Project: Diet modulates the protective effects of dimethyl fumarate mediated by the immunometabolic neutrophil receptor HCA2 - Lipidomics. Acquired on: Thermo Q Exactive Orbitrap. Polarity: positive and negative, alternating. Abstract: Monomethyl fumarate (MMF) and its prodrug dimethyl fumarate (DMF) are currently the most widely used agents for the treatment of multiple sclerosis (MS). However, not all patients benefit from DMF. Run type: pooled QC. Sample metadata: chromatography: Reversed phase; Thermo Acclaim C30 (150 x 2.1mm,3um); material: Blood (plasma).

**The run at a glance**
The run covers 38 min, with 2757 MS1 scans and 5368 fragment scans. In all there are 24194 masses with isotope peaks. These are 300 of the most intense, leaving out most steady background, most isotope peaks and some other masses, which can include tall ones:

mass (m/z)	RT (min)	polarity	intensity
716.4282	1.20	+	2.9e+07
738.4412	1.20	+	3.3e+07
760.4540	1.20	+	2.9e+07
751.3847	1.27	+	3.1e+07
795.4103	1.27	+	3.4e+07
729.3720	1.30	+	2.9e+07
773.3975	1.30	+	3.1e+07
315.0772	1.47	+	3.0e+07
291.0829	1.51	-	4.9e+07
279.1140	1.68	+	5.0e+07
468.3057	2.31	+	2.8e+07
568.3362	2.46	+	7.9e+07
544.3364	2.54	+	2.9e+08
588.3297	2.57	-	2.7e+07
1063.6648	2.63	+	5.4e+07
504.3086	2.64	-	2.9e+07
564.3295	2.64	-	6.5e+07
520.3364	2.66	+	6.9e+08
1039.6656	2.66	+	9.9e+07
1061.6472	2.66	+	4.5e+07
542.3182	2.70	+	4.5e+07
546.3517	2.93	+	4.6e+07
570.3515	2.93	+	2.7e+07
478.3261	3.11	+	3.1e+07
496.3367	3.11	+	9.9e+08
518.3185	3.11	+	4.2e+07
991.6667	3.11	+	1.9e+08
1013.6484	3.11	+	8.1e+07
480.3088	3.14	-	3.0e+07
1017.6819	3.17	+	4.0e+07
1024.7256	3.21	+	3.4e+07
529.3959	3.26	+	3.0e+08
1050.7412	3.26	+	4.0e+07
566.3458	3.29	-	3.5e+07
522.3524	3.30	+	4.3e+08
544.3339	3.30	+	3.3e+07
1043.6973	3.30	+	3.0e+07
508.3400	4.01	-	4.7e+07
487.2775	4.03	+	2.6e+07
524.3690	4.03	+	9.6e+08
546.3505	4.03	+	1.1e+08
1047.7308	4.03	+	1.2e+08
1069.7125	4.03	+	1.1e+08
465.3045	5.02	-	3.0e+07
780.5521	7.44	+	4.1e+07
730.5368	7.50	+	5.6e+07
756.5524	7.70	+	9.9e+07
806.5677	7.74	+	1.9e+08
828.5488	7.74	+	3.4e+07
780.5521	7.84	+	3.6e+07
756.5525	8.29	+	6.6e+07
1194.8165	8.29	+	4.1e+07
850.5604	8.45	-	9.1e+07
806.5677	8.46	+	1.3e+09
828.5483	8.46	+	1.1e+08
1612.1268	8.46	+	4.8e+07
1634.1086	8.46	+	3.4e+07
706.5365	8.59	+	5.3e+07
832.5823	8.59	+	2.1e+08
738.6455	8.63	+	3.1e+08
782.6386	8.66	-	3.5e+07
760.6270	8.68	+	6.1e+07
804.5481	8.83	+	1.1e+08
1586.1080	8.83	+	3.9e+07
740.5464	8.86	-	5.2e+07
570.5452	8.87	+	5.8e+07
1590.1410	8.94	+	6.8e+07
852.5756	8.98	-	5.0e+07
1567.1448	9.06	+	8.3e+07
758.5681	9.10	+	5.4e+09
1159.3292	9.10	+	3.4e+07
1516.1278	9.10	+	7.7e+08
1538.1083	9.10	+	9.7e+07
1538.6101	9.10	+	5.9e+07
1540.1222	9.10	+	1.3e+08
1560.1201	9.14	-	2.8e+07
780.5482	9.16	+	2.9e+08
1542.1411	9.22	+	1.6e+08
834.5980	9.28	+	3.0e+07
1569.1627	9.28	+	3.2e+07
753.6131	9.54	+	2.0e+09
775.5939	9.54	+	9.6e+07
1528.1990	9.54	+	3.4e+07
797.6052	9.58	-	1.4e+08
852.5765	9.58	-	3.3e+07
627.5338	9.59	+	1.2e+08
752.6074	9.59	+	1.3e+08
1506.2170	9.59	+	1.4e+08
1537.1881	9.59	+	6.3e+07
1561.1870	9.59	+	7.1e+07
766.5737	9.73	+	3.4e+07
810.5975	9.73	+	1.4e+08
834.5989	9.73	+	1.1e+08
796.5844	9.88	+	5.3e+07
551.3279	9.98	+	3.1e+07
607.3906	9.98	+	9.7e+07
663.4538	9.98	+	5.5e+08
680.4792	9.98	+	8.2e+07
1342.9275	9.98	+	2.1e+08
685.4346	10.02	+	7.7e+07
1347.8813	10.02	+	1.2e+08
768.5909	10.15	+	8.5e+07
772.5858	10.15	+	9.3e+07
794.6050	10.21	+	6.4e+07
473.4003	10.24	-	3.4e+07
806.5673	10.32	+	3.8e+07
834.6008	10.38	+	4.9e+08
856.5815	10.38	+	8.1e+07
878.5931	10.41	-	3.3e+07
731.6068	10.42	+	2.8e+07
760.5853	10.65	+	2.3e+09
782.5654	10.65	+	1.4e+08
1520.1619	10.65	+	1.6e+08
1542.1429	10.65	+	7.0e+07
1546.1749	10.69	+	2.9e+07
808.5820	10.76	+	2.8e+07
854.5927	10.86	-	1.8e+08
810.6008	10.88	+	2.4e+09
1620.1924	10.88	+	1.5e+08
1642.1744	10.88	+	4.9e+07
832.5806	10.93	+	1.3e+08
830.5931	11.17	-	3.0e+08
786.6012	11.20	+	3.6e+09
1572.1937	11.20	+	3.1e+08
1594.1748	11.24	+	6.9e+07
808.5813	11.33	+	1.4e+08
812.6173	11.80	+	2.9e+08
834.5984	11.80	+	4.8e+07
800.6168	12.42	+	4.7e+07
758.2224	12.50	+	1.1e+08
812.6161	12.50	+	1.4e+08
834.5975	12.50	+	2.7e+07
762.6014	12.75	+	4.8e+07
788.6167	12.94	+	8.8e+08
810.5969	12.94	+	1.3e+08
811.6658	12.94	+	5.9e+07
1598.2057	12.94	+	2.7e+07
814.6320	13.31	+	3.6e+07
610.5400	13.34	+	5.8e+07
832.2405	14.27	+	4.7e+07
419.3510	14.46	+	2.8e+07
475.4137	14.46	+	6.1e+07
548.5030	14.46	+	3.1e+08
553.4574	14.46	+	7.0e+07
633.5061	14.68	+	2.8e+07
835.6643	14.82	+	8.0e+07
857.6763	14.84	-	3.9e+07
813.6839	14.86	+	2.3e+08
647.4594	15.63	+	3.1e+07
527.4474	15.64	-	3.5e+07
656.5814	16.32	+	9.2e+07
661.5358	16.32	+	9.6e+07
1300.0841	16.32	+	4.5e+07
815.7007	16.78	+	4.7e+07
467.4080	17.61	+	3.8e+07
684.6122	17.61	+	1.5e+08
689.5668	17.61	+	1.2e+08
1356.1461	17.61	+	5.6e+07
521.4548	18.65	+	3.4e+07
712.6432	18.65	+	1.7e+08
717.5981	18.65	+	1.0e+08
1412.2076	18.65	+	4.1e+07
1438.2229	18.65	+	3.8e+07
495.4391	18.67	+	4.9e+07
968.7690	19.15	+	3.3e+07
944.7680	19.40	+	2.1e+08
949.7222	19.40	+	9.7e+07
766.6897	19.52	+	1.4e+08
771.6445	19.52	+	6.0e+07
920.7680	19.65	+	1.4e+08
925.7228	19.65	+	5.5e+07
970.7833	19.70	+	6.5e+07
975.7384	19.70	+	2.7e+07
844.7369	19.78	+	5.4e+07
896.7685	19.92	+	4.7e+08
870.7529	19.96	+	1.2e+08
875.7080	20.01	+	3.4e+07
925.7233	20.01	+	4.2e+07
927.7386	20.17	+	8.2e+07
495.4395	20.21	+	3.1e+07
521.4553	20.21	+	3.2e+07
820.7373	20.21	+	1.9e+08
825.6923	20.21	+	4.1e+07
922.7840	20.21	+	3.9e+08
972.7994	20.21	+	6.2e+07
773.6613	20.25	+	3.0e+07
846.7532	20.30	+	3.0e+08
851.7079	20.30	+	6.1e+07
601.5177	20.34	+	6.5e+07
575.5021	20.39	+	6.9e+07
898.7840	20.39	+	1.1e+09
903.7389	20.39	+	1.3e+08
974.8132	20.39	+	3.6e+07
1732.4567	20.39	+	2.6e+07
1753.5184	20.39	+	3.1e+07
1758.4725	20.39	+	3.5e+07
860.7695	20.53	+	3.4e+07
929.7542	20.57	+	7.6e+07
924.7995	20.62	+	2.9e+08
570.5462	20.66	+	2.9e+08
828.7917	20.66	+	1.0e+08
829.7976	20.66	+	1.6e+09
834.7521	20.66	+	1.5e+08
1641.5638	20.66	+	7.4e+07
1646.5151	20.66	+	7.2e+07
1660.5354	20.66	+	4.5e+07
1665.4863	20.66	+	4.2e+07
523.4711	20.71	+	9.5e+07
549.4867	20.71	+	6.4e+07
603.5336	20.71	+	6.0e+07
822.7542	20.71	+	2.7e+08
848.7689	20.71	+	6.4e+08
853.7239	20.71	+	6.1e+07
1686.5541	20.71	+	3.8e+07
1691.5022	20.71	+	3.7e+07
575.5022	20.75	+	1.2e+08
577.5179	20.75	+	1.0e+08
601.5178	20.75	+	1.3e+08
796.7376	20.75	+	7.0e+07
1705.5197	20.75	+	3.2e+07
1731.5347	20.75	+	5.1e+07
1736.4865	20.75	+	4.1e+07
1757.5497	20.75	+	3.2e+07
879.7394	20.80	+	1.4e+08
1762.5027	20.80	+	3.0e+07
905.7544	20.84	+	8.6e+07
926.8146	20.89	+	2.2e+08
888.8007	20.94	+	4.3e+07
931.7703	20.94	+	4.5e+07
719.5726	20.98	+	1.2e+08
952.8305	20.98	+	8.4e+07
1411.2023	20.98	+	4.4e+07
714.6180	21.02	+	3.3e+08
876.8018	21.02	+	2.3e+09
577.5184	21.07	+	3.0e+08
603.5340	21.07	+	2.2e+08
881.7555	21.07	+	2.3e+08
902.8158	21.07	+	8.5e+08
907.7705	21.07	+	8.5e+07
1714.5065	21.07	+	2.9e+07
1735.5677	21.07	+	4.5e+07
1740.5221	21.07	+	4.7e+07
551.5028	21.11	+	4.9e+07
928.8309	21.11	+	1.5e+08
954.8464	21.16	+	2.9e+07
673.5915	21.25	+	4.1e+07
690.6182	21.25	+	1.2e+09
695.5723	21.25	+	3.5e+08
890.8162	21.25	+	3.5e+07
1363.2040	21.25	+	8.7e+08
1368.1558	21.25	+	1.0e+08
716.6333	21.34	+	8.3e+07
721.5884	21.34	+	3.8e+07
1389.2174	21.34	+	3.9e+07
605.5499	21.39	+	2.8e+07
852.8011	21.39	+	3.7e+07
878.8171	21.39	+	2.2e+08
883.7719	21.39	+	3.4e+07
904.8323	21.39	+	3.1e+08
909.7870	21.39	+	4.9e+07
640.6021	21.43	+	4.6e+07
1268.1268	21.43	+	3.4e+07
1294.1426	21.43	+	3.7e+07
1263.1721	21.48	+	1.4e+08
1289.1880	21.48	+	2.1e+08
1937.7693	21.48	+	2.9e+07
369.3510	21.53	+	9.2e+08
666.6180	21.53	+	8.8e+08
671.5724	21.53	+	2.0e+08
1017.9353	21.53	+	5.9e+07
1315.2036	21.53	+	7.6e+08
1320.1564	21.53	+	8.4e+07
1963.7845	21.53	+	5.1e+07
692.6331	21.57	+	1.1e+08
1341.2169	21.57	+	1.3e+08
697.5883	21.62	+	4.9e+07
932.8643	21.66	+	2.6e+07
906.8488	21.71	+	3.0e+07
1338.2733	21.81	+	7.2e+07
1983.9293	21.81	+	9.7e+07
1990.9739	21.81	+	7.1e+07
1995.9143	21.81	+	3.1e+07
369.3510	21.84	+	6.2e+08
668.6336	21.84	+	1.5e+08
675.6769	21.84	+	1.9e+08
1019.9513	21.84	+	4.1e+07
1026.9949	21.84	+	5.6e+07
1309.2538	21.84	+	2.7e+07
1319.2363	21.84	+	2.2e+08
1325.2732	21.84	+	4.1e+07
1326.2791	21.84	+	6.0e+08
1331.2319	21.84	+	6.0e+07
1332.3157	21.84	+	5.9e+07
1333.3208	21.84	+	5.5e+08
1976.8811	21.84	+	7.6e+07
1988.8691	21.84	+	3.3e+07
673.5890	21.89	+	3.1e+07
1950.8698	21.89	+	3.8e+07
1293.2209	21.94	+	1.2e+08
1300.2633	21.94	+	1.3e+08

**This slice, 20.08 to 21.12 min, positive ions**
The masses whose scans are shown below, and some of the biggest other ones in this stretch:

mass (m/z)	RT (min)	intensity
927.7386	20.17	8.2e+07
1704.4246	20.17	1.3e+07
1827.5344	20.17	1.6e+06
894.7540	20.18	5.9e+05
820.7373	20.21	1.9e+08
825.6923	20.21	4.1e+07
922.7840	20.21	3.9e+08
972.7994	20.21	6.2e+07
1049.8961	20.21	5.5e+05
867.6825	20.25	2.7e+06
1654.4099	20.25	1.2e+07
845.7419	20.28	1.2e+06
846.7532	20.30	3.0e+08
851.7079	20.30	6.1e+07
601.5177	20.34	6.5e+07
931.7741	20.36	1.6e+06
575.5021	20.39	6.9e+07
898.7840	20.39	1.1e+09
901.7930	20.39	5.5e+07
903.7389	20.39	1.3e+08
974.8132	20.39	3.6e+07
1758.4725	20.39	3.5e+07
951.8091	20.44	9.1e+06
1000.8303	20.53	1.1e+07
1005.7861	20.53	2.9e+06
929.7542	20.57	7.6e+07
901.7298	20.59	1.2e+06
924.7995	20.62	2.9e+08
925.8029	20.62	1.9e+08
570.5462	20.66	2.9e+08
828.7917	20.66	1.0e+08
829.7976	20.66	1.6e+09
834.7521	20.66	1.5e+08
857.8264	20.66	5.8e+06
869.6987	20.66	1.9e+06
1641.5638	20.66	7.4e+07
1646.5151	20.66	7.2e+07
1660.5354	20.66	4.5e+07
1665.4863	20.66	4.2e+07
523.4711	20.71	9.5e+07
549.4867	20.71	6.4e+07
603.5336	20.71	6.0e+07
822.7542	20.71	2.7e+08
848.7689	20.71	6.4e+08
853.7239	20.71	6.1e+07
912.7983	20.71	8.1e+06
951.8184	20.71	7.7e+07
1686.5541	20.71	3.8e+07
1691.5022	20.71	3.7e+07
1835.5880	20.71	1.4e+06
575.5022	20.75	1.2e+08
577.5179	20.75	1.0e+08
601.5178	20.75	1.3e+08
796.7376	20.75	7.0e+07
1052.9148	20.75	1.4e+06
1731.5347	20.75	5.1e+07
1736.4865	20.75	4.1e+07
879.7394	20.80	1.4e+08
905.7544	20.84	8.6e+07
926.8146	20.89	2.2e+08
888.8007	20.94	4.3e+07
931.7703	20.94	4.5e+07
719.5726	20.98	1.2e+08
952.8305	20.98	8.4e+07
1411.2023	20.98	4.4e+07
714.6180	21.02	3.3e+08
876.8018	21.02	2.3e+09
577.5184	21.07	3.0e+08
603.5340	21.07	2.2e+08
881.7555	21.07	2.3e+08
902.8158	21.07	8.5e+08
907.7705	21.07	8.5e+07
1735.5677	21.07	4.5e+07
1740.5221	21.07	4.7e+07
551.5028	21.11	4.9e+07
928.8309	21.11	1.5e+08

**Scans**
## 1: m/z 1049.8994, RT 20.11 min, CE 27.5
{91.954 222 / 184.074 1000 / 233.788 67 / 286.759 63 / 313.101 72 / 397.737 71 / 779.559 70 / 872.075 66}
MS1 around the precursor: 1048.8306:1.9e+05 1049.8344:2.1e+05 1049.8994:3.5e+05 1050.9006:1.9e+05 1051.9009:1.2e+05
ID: Best ion formula, uncertain: C63H122N2O7P+.
Peak assignments:
- 184.074 = C5H15NO4P+

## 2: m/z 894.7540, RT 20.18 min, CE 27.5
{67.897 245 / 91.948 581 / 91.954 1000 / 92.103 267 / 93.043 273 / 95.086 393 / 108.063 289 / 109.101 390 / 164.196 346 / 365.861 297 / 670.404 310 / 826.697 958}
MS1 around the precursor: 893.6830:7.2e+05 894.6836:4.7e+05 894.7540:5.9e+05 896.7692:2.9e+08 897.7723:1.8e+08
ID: Best ion formula, uncertain: C57H100NO6+. Much of the strong signal is not assigned to this ion.

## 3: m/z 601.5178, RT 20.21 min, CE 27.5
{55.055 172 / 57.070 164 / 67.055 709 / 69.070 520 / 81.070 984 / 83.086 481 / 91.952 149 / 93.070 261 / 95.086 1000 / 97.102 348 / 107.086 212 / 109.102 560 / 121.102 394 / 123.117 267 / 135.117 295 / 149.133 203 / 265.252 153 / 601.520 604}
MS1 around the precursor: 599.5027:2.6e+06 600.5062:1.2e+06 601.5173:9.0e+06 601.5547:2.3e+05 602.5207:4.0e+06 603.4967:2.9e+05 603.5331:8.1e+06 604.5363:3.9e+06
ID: Likely formula C39H70O5 ([M+H-H2O]+, ion C39H69O4+). Estimated probability 0.90. Class: Glycerolipids.
Peak assignments:
- 55.055 = C4H7+
- 57.070 = C4H9+
- 67.055 = C5H7+
- 69.070 = C5H9+
- 81.070 = C6H9+
- 83.086 = C6H11+
- 93.070 = C7H9+
- 95.086 = C7H11+
- 97.102 = C7H13+
- 107.086 = C8H11+
- 109.102 = C8H13+
- 121.102 = C9H13+
- 123.117 = C9H15+
- 135.117 = C10H15+
- 149.133 = C11H17+
- 265.252 = C18H33O+
- 601.520 = C39H69O4+ (precursor)

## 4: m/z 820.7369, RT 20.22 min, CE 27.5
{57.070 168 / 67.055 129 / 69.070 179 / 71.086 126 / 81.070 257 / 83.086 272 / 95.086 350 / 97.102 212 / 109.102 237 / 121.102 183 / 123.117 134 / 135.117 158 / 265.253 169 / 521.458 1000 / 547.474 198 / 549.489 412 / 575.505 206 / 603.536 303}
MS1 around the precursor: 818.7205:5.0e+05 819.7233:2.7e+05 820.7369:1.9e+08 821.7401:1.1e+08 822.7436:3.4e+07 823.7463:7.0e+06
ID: Level 3: TG 48:2 | C51H94O6 | [M+NH4]+.
Peak assignments:
- 57.070 = C4H9+
- 67.055 = C5H7+
- 69.070 = C5H9+
- 71.086 = C5H11+
- 81.070 = C6H9+
- 83.086 = C6H11+
- 95.086 = C7H11+
- 97.102 = C7H13+
- 109.102 = C8H13+
- 121.102 = C9H13+
- 123.117 = C9H15+
- 135.117 = C10H15+
- 265.253 = C18H33O+
- 521.458 = C33H61O4+
- 547.474 = C35H63O4+
- 549.489 = C35H65O4+
- 575.505 = C37H67O4+
- 603.536 = C39H71O4+

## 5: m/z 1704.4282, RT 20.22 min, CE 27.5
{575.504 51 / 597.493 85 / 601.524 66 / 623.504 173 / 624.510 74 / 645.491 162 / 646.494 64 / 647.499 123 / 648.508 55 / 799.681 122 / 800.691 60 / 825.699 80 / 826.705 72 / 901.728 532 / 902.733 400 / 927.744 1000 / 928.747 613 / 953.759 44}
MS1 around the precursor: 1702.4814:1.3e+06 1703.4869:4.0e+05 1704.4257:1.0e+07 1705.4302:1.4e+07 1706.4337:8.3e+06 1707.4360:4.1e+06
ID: The ion is C108H192NaO12+. Another ion of the same compound would help confirm this. Much of the strong signal is not assigned to this ion.

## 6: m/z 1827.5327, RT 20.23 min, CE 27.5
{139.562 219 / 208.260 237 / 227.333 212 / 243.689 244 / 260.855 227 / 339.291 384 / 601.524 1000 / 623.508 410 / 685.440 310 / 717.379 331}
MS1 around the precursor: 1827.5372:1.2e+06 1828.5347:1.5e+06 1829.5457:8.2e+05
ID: The ion is C118H204NO12+. Another ion of the same compound would help confirm this. Much of the strong signal is not assigned to this ion.

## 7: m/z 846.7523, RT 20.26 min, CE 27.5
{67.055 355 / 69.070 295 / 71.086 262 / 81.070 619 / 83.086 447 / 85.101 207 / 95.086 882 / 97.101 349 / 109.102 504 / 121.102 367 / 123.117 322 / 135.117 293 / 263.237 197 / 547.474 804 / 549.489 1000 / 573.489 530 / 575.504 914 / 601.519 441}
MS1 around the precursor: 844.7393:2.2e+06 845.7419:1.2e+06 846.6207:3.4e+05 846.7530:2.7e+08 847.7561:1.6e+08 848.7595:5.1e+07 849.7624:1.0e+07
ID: Level 3: TG 50:3 | C53H96O6 | [M+NH4]+.
Peak assignments:
- 67.055 = C5H7+
- 69.070 = C5H9+
- 71.086 = C5H11+
- 81.070 = C6H9+
- 83.086 = C6H11+
- 85.101 = C6H13+
- 95.086 = C7H11+
- 97.101 = C7H13+
- 109.102 = C8H13+
- 121.102 = C9H13+
- 123.117 = C9H15+
- 135.117 = C10H15+
- 263.237 = C18H31O+
- 547.474 = C35H63O4+
- 549.489 = C35H65O4+
- 573.489 = C37H65O4+
- 575.504 = C37H67O4+
- 601.519 = C39H69O4+

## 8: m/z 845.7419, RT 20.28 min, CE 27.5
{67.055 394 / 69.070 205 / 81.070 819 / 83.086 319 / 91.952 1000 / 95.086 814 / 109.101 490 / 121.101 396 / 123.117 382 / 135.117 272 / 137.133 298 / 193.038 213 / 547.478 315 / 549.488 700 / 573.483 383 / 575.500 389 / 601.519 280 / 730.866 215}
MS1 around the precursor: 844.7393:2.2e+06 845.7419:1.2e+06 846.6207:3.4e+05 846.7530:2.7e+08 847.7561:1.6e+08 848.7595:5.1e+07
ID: Best ion formula, uncertain: C53H98NO6+. What was isolated is the M+1 isotope of that ion. Estimated probability 0.83.

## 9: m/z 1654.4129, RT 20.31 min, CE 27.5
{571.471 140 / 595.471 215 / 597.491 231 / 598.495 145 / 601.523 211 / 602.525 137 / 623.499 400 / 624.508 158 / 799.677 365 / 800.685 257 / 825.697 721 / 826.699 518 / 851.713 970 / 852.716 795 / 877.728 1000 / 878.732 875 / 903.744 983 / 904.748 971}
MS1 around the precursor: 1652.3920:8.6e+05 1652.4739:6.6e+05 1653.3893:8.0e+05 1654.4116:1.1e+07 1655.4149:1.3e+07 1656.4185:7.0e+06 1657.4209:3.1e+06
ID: Best ion formula, uncertain: C106H189O12+. Another ion of the same compound would help confirm this. Much of the strong signal is not assigned to this ion.

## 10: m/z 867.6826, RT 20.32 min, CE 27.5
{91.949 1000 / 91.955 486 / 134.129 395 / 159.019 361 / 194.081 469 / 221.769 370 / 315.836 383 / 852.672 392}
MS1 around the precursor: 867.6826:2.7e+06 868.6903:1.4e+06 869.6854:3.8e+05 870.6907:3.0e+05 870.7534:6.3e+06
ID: Appears at about the same time as scan 7, and together they fit one molecule, C53H96O6, as [M+NH4]+ there and [M+K]+ here. The ion is then C53H96KO6+.

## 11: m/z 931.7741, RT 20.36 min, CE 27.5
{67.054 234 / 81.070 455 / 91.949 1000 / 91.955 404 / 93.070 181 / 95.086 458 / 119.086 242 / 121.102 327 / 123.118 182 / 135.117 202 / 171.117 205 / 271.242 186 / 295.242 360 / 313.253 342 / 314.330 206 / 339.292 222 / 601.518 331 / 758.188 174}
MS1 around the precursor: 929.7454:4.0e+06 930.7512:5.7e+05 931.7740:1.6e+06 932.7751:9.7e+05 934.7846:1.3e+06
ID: Best ion formula, uncertain: C59H104NaO6+. Another ion of the same compound would help confirm this. Estimated probability 0.78.
Peak assignments:
- 67.054 = C5H7+
- 81.070 = C6H9+
- 93.070 = C7H9+
- 95.086 = C7H11+
- 119.086 = C9H11+
- 121.102 = C9H13+
- 123.118 = C9H15+
- 135.117 = C10H15+
- 171.117 = C13H15+
- 339.292 = C21H39O3+

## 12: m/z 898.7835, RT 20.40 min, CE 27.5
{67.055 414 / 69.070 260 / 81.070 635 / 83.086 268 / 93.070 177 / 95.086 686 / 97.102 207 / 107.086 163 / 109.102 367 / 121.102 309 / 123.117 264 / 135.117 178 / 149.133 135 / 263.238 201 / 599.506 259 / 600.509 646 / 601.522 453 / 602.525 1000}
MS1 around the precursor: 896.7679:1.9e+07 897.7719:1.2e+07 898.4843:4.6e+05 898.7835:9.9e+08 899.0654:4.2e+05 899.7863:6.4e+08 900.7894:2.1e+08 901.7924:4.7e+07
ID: triacylglycerol; TG 54:5; C57H100O6; [M+NH4]+. Sum composition; the individual chains are not resolved.
Peak assignments:
- 67.055 = C5H7+
- 69.070 = C5H9+
- 81.070 = C6H9+
- 83.086 = C6H11+
- 93.070 = C7H9+
- 95.086 = C7H11+
- 97.102 = C7H13+
- 107.086 = C8H11+
- 109.102 = C8H13+
- 121.102 = C9H13+
- 123.117 = C9H15+
- 135.117 = C10H15+
- 149.133 = C11H17+
- 263.238 = C18H31O+
- 599.506 = C39H67O4+
- 600.509 = C39H68O4+•
- 601.522 = C39H69O4+
- 602.525 = C39H70O4+•

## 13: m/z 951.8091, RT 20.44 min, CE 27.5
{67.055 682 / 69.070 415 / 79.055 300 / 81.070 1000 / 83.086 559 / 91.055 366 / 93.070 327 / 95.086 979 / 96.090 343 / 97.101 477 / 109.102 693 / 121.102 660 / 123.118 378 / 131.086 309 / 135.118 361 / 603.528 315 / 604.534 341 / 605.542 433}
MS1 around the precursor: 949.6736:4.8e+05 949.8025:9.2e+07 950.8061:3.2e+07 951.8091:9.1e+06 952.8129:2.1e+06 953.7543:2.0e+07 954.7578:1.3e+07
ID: Best ion formula, uncertain: C60H107N2O6+. Another ion of the same compound would help confirm this. Estimated probability 0.76.
Peak assignments:
- 67.055 = C5H7+
- 69.070 = C5H9+
- 79.055 = C6H7+
- 81.070 = C6H9+
- 83.086 = C6H11+
- 91.055 = C7H7+
- 93.070 = C7H9+
- 95.086 = C7H11+
- 97.101 = C7H13+
- 109.102 = C8H13+
- 121.102 = C9H13+
- 123.118 = C9H15+
- 131.086 = C10H11+
- 135.118 = C10H15+
- 605.542 = C41H69N2O+

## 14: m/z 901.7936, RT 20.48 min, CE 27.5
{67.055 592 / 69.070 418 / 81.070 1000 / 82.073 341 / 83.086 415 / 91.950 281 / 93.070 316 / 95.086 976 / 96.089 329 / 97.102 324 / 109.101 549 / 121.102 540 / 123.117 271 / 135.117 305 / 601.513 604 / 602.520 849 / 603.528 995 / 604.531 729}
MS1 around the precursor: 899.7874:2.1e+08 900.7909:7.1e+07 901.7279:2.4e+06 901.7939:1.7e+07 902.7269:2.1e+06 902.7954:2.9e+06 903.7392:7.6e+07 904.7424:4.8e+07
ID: Best ion formula, uncertain: C56H105N2O6+. Another ion of the same compound would help confirm this. Estimated probability 0.68.
Peak assignments:
- 67.055 = C5H7+
- 69.070 = C5H9+
- 81.070 = C6H9+
- 83.086 = C6H11+
- 93.070 = C7H9+
- 95.086 = C7H11+
- 97.102 = C7H13+
- 109.101 = C8H13+
- 121.102 = C9H13+
- 123.117 = C9H15+
- 135.117 = C10H15+
- 601.513 = C34H69N2O6+
- 602.520 = C38H68NO4+
- 603.528 = C34H71N2O6+
- 604.531 = C38H70NO4+

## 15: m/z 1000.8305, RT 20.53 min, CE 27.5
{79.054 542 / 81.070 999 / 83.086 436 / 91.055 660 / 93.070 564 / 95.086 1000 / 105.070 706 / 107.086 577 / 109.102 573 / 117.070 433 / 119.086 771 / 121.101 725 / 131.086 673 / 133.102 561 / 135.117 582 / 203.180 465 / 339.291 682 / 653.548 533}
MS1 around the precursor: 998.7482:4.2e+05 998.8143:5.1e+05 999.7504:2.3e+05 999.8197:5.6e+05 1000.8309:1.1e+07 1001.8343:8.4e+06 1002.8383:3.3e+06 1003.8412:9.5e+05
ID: triacylglycerol; TG 62:10; C65H106O6; [M+NH4]+.
Peak assignments:
- 79.054 = C6H7+
- 81.070 = C6H9+
- 83.086 = C6H11+
- 91.055 = C7H7+
- 93.070 = C7H9+
- 95.086 = C7H11+
- 105.070 = C8H9+
- 107.086 = C8H11+
- 109.102 = C8H13+
- 117.070 = C9H9+
- 119.086 = C9H11+
- 121.101 = C9H13+
- 131.086 = C10H11+
- 133.102 = C10H13+
- 135.117 = C10H15+
- 203.180 = C15H23+
- 339.291 = C21H39O3+
- 653.548 = C43H73O4+

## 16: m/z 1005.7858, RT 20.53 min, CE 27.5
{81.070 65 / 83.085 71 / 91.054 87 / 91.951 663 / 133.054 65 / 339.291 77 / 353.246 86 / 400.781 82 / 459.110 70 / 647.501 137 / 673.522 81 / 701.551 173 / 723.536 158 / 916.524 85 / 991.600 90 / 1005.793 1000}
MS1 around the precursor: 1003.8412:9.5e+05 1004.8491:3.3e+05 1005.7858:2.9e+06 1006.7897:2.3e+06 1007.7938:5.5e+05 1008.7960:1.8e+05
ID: Comes out with scan 15, and together they fit one molecule, C65H106O6, as [M+NH4]+ there and [M+Na]+ here. The ion is then C65H106NaO6+.

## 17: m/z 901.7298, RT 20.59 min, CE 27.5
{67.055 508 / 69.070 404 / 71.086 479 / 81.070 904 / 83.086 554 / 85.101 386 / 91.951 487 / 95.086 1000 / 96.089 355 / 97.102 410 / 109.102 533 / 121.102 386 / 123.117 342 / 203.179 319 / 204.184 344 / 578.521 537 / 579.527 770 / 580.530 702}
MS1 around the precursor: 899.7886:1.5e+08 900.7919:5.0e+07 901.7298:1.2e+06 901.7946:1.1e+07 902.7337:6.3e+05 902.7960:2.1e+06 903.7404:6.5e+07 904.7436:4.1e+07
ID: Likely formula C57H98O6 ([M+Na]+, ion C57H98NaO6+). Estimated probability 0.90. Class: Glycerolipids. This scan alone may not settle the call. The spectrum may be mixed.
Peak assignments:
- 67.055 = C5H7+
- 69.070 = C5H9+
- 71.086 = C5H11+
- 81.070 = C6H9+
- 83.086 = C6H11+
- 85.101 = C6H13+
- 95.086 = C7H11+
- 97.102 = C7H13+
- 109.102 = C8H13+
- 121.102 = C9H13+
- 123.117 = C9H15+
- 203.179 = C15H23+

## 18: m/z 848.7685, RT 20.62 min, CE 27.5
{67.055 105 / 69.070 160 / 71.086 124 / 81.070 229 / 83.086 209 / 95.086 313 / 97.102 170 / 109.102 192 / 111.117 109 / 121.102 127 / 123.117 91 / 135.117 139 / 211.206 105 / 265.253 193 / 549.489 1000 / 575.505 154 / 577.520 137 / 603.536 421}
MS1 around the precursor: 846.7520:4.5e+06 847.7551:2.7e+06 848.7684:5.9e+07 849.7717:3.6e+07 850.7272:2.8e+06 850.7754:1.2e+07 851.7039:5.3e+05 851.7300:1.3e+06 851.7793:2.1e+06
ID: Level 3: TG 50:2 | C53H98O6 | [M+NH4]+.
Peak assignments:
- 67.055 = C5H7+
- 69.070 = C5H9+
- 71.086 = C5H11+
- 81.070 = C6H9+
- 83.086 = C6H11+
- 95.086 = C7H11+
- 97.102 = C7H13+
- 109.102 = C8H13+
- 111.117 = C8H15+
- 121.102 = C9H13+
- 123.117 = C9H15+
- 135.117 = C10H15+
- 211.206 = C14H27O+
- 265.253 = C18H33O+
- 549.489 = C35H65O4+
- 575.505 = C37H67O4+
- 577.520 = C37H69O4+
- 603.536 = C39H71O4+

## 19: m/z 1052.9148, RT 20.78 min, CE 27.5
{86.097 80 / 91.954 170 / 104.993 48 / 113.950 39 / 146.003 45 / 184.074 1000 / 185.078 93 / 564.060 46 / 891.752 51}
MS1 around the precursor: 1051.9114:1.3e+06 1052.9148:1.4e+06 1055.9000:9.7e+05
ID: Best ion formula, uncertain: C63H124N2O7P+.

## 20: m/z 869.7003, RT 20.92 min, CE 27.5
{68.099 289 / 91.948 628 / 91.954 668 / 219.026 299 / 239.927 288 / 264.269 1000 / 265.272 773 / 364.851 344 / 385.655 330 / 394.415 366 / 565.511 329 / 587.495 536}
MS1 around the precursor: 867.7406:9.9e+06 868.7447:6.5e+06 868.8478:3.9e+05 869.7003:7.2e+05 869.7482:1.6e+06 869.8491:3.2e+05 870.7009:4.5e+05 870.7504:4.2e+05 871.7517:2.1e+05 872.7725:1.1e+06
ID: This mass peaks at the same time as that of scan 18, and together they fit one molecule, C53H98O6, as [M+NH4]+ there and [M+K]+ here. That would make the ion C53H98KO6+.

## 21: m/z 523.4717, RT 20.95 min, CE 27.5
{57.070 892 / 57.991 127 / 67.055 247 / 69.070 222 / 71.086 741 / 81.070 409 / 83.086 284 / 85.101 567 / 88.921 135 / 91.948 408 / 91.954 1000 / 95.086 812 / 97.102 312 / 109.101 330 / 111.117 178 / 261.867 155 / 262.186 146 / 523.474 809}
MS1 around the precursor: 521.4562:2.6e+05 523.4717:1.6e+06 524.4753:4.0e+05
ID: Best ion formula, uncertain: C33H63O4+. Estimated probability 0.79. Class: Glycerolipids.
Peak assignments:
- 57.070 = C4H9+
- 67.055 = C5H7+
- 69.070 = C5H9+
- 71.086 = C5H11+
- 81.070 = C6H9+
- 83.086 = C6H11+
- 85.101 = C6H13+
- 95.086 = C7H11+
- 97.102 = C7H13+
- 109.101 = C8H13+
- 111.117 = C8H15+
- 523.474 = C33H63O4+ (precursor)

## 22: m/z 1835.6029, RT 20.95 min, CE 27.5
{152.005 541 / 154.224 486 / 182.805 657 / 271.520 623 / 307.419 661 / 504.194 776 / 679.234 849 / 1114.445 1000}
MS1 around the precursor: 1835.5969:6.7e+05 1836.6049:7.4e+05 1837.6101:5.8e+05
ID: Best ion formula, uncertain: C118H212NO12+. Another ion of the same compound would help confirm this. Much of the strong signal is not assigned to this ion.

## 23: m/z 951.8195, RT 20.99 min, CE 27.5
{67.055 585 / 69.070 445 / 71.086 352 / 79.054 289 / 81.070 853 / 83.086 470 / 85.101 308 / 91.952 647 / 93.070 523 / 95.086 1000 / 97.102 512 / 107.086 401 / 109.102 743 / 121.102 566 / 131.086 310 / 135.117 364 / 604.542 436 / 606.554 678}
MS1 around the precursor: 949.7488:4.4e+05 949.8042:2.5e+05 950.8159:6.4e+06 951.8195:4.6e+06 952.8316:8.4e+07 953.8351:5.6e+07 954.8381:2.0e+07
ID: The ion is C61H108NO6+. Estimated probability 0.97. Class: Glycerolipids. What was isolated is the M+1 isotope of that ion.

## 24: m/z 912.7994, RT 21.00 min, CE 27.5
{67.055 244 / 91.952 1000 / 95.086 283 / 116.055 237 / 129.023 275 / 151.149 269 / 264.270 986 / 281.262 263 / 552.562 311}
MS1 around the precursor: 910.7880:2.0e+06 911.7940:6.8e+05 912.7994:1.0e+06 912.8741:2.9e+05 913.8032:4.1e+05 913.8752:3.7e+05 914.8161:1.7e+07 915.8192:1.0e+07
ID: Best ion formula, uncertain: C58H106NO6+. Estimated probability 0.78.
Peak assignments:
- 67.055 = C5H7+
- 95.086 = C7H11+
- 151.149 = C11H19+
- 264.270 = C18H34N+
- 552.562 = C40H72+•

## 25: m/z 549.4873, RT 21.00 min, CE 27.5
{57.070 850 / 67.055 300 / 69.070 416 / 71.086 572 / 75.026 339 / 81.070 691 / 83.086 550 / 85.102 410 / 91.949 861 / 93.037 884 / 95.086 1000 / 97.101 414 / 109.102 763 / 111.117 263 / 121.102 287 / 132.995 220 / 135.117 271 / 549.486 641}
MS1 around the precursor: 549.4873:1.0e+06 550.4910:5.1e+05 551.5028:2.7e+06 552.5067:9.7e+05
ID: Likely formula C35H66O5 ([M+H-H2O]+, ion C35H65O4+). Estimated probability 0.90. Class: Glycerolipids. This scan alone may not settle the call.
Peak assignments:
- 57.070 = C4H9+
- 67.055 = C5H7+
- 69.070 = C5H9+
- 71.086 = C5H11+
- 81.070 = C6H9+
- 83.086 = C6H11+
- 85.102 = C6H13+
- 95.086 = C7H11+
- 97.101 = C7H13+
- 109.102 = C8H13+
- 111.117 = C8H15+
- 121.102 = C9H13+
- 135.117 = C10H15+
- 549.486 = C35H65O4+ (precursor)

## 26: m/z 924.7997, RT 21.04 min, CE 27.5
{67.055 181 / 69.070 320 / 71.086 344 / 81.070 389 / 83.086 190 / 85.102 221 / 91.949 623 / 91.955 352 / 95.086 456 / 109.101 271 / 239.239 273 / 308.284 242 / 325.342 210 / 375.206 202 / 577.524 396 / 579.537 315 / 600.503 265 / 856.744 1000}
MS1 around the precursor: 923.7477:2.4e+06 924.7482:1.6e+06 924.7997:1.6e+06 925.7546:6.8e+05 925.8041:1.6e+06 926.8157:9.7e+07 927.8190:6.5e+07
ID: Best ion formula, uncertain: C57H107NNaO6+. Another ion of the same compound would help confirm this. Estimated probability 0.84.
Peak assignments:
- 67.055 = C5H7+
- 69.070 = C5H9+
- 71.086 = C5H11+
- 81.070 = C6H9+
- 83.086 = C6H11+
- 85.102 = C6H13+
- 95.086 = C7H11+
- 109.101 = C8H13+
- 239.239 = C16H31O+
- 577.524 = C37H69O4+

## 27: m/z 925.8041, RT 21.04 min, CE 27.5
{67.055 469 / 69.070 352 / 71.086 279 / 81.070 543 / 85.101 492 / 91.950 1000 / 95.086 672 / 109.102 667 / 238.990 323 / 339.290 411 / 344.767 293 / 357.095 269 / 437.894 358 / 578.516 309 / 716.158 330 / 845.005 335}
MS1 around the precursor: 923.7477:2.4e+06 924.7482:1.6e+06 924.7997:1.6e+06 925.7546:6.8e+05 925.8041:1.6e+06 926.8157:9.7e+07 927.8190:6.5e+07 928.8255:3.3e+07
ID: Best ion formula, uncertain: C59H106NO6+. What was isolated is the M+1 isotope of that ion. Estimated probability 0.79.

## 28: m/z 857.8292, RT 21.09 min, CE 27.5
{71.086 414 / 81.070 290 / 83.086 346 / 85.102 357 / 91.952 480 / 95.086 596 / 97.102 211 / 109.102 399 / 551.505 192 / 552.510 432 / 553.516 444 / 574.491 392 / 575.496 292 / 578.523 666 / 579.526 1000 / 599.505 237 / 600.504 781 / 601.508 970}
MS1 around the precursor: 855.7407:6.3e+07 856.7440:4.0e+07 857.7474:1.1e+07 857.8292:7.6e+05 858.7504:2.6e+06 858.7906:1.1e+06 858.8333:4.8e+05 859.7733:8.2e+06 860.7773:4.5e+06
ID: Unassigned. The spectrum may be mixed.

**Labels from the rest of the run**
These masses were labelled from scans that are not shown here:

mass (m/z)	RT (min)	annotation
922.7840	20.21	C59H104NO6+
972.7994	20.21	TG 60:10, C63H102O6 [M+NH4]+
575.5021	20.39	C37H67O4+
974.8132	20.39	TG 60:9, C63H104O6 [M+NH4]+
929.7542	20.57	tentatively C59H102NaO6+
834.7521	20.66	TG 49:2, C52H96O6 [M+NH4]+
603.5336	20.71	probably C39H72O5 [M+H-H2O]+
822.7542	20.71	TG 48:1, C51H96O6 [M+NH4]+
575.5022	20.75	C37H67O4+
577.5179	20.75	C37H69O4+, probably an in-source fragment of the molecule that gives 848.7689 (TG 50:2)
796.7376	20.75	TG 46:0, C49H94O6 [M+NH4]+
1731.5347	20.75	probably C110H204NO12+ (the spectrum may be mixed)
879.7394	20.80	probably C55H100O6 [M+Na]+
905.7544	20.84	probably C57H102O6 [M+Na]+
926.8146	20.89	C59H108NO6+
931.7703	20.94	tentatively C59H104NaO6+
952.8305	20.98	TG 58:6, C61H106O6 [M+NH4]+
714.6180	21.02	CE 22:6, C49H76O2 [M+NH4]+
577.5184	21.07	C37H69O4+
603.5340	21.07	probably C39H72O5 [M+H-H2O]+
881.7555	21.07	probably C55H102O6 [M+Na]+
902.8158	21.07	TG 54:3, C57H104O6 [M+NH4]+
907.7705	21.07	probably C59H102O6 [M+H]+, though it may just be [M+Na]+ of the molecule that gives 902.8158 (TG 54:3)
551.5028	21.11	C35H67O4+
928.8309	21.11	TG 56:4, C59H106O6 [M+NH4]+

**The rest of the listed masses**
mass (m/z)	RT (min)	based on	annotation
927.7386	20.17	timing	probably [M+Na]+ of the molecule that gives 922.7840 (C59H100O6)
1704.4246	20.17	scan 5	probably C108H192NaO12+ (the spectrum may be mixed)
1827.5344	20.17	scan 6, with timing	probably [2M+NH4]+ of the molecule that gives 922.7840 (C59H100O6)
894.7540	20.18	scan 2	tentatively C57H100NO6+ (the spectrum may be mixed)
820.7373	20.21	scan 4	TG 48:2, C51H94O6 [M+NH4]+
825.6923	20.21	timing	probably [M+Na]+ of the molecule that gives 820.7373 (TG 48:2)
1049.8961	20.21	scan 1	tentatively C63H122N2O7P+
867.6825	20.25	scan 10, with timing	probably [M+K]+ of the molecule that gives 846.7532 (TG 50:3)
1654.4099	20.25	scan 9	tentatively C106H189O12+ (the spectrum may be mixed)
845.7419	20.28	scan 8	perhaps an isotope peak of C53H98NO6+
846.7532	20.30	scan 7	TG 50:3, C53H96O6 [M+NH4]+
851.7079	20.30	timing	probably [M+Na]+ of the molecule that gives 846.7532 (TG 50:3)
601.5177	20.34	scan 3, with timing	C39H69O4+, probably an in-source fragment of the molecule that gives 846.7532 (TG 50:3)
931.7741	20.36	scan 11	tentatively C59H104NaO6+
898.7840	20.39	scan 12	TG 54:5, C57H100O6 [M+NH4]+
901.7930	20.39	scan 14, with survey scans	probably an isotope peak of 898.7840, and not the ion that its scan alone suggests
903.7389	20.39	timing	probably [M+Na]+ of the molecule that gives 898.7840 (TG 54:5)
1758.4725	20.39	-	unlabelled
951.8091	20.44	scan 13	tentatively C60H107N2O6+
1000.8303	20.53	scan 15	TG 62:10, C65H106O6 [M+NH4]+
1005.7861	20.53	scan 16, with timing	probably [M+Na]+ of the molecule that gives 1000.8303 (TG 62:10)
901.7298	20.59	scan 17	probably C57H98O6 [M+Na]+ (the spectrum may be mixed)
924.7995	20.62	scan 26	tentatively C57H107NNaO6+
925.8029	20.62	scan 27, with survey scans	probably an isotope peak of 924.7995
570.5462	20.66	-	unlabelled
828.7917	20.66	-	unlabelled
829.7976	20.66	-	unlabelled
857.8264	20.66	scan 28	unlabelled
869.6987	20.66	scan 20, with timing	probably [M+K]+ of the molecule that gives 848.7689 (TG 50:2)
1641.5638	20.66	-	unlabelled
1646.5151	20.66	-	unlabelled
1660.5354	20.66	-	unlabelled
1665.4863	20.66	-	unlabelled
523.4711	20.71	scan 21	tentatively C33H63O4+
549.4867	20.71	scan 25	probably C35H66O5 [M+H-H2O]+
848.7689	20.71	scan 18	TG 50:2, C53H98O6 [M+NH4]+
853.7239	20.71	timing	probably [M+Na]+ of the molecule that gives 848.7689 (TG 50:2)
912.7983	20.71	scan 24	tentatively C58H106NO6+
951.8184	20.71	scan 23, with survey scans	probably an isotope peak of 950.8145
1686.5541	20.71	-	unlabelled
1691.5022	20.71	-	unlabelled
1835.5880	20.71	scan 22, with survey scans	probably an isotope peak of 1834.5845, and not the ion that its scan alone suggests
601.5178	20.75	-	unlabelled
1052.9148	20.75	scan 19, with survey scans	probably an isotope peak of 1051.9122
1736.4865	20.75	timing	probably [2M+Na]+ of the molecule that gives 879.7394 (C55H100O6)
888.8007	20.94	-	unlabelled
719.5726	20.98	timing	probably [M+Na]+ of the molecule that gives 714.6180 (CE 22:6)
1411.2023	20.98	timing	probably [2M+NH4]+ of the molecule that gives 714.6180 (CE 22:6)
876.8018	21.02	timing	probably [M+NH4]+ of the molecule that gives 881.7555 (C55H102O6)
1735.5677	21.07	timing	probably [2M+NH4]+ of the molecule that gives 881.7555 (C55H102O6)
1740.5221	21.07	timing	probably [2M+Na]+ of the molecule that gives 881.7555 (C55H102O6)

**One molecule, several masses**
- At 20.21 min, 2 masses probably come from one molecule, TG 48:2 (C51H94O6): 820.7373 [M+NH4]+ and 825.6923 [M+Na]+.
- At 20.21 min, 3 masses probably come from one molecule, C59H100O6: 922.7840 [M+NH4]+, 927.7386 [M+Na]+ and 1827.5344 [2M+NH4]+.
- At 20.30 min, 4 masses probably come from one molecule, TG 50:3 (C53H96O6): 846.7532 [M+NH4]+, 851.7079 [M+Na]+, 867.6825 [M+K]+ and 601.5177 fragment.
- At 20.39 min, 2 masses probably come from one molecule, TG 54:5 (C57H100O6): 898.7840 [M+NH4]+ and 903.7389 [M+Na]+.
- At 20.53 min, 2 masses probably come from one molecule, TG 62:10 (C65H106O6): 1000.8303 [M+NH4]+ and 1005.7861 [M+Na]+.
- At 20.71 min, 4 masses probably come from one molecule, TG 50:2 (C53H98O6): 848.7689 [M+NH4]+, 853.7239 [M+Na]+, 869.6987 [M+K]+ and 577.5179 fragment.
- At 20.80 min, 2 masses probably come from one molecule, C55H100O6: 879.7394 [M+Na]+ and 1736.4865 [2M+Na]+.
- At 21.02 min, 3 masses probably come from one molecule, CE 22:6 (C49H76O2): 714.6180 [M+NH4]+, 719.5726 [M+Na]+ and 1411.2023 [2M+NH4]+.
- At 21.07 min, 4 masses probably come from one molecule, C55H102O6: 881.7555 [M+Na]+, 876.8018 [M+NH4]+, 1740.5221 [2M+Na]+ and 1735.5677 [2M+NH4]+.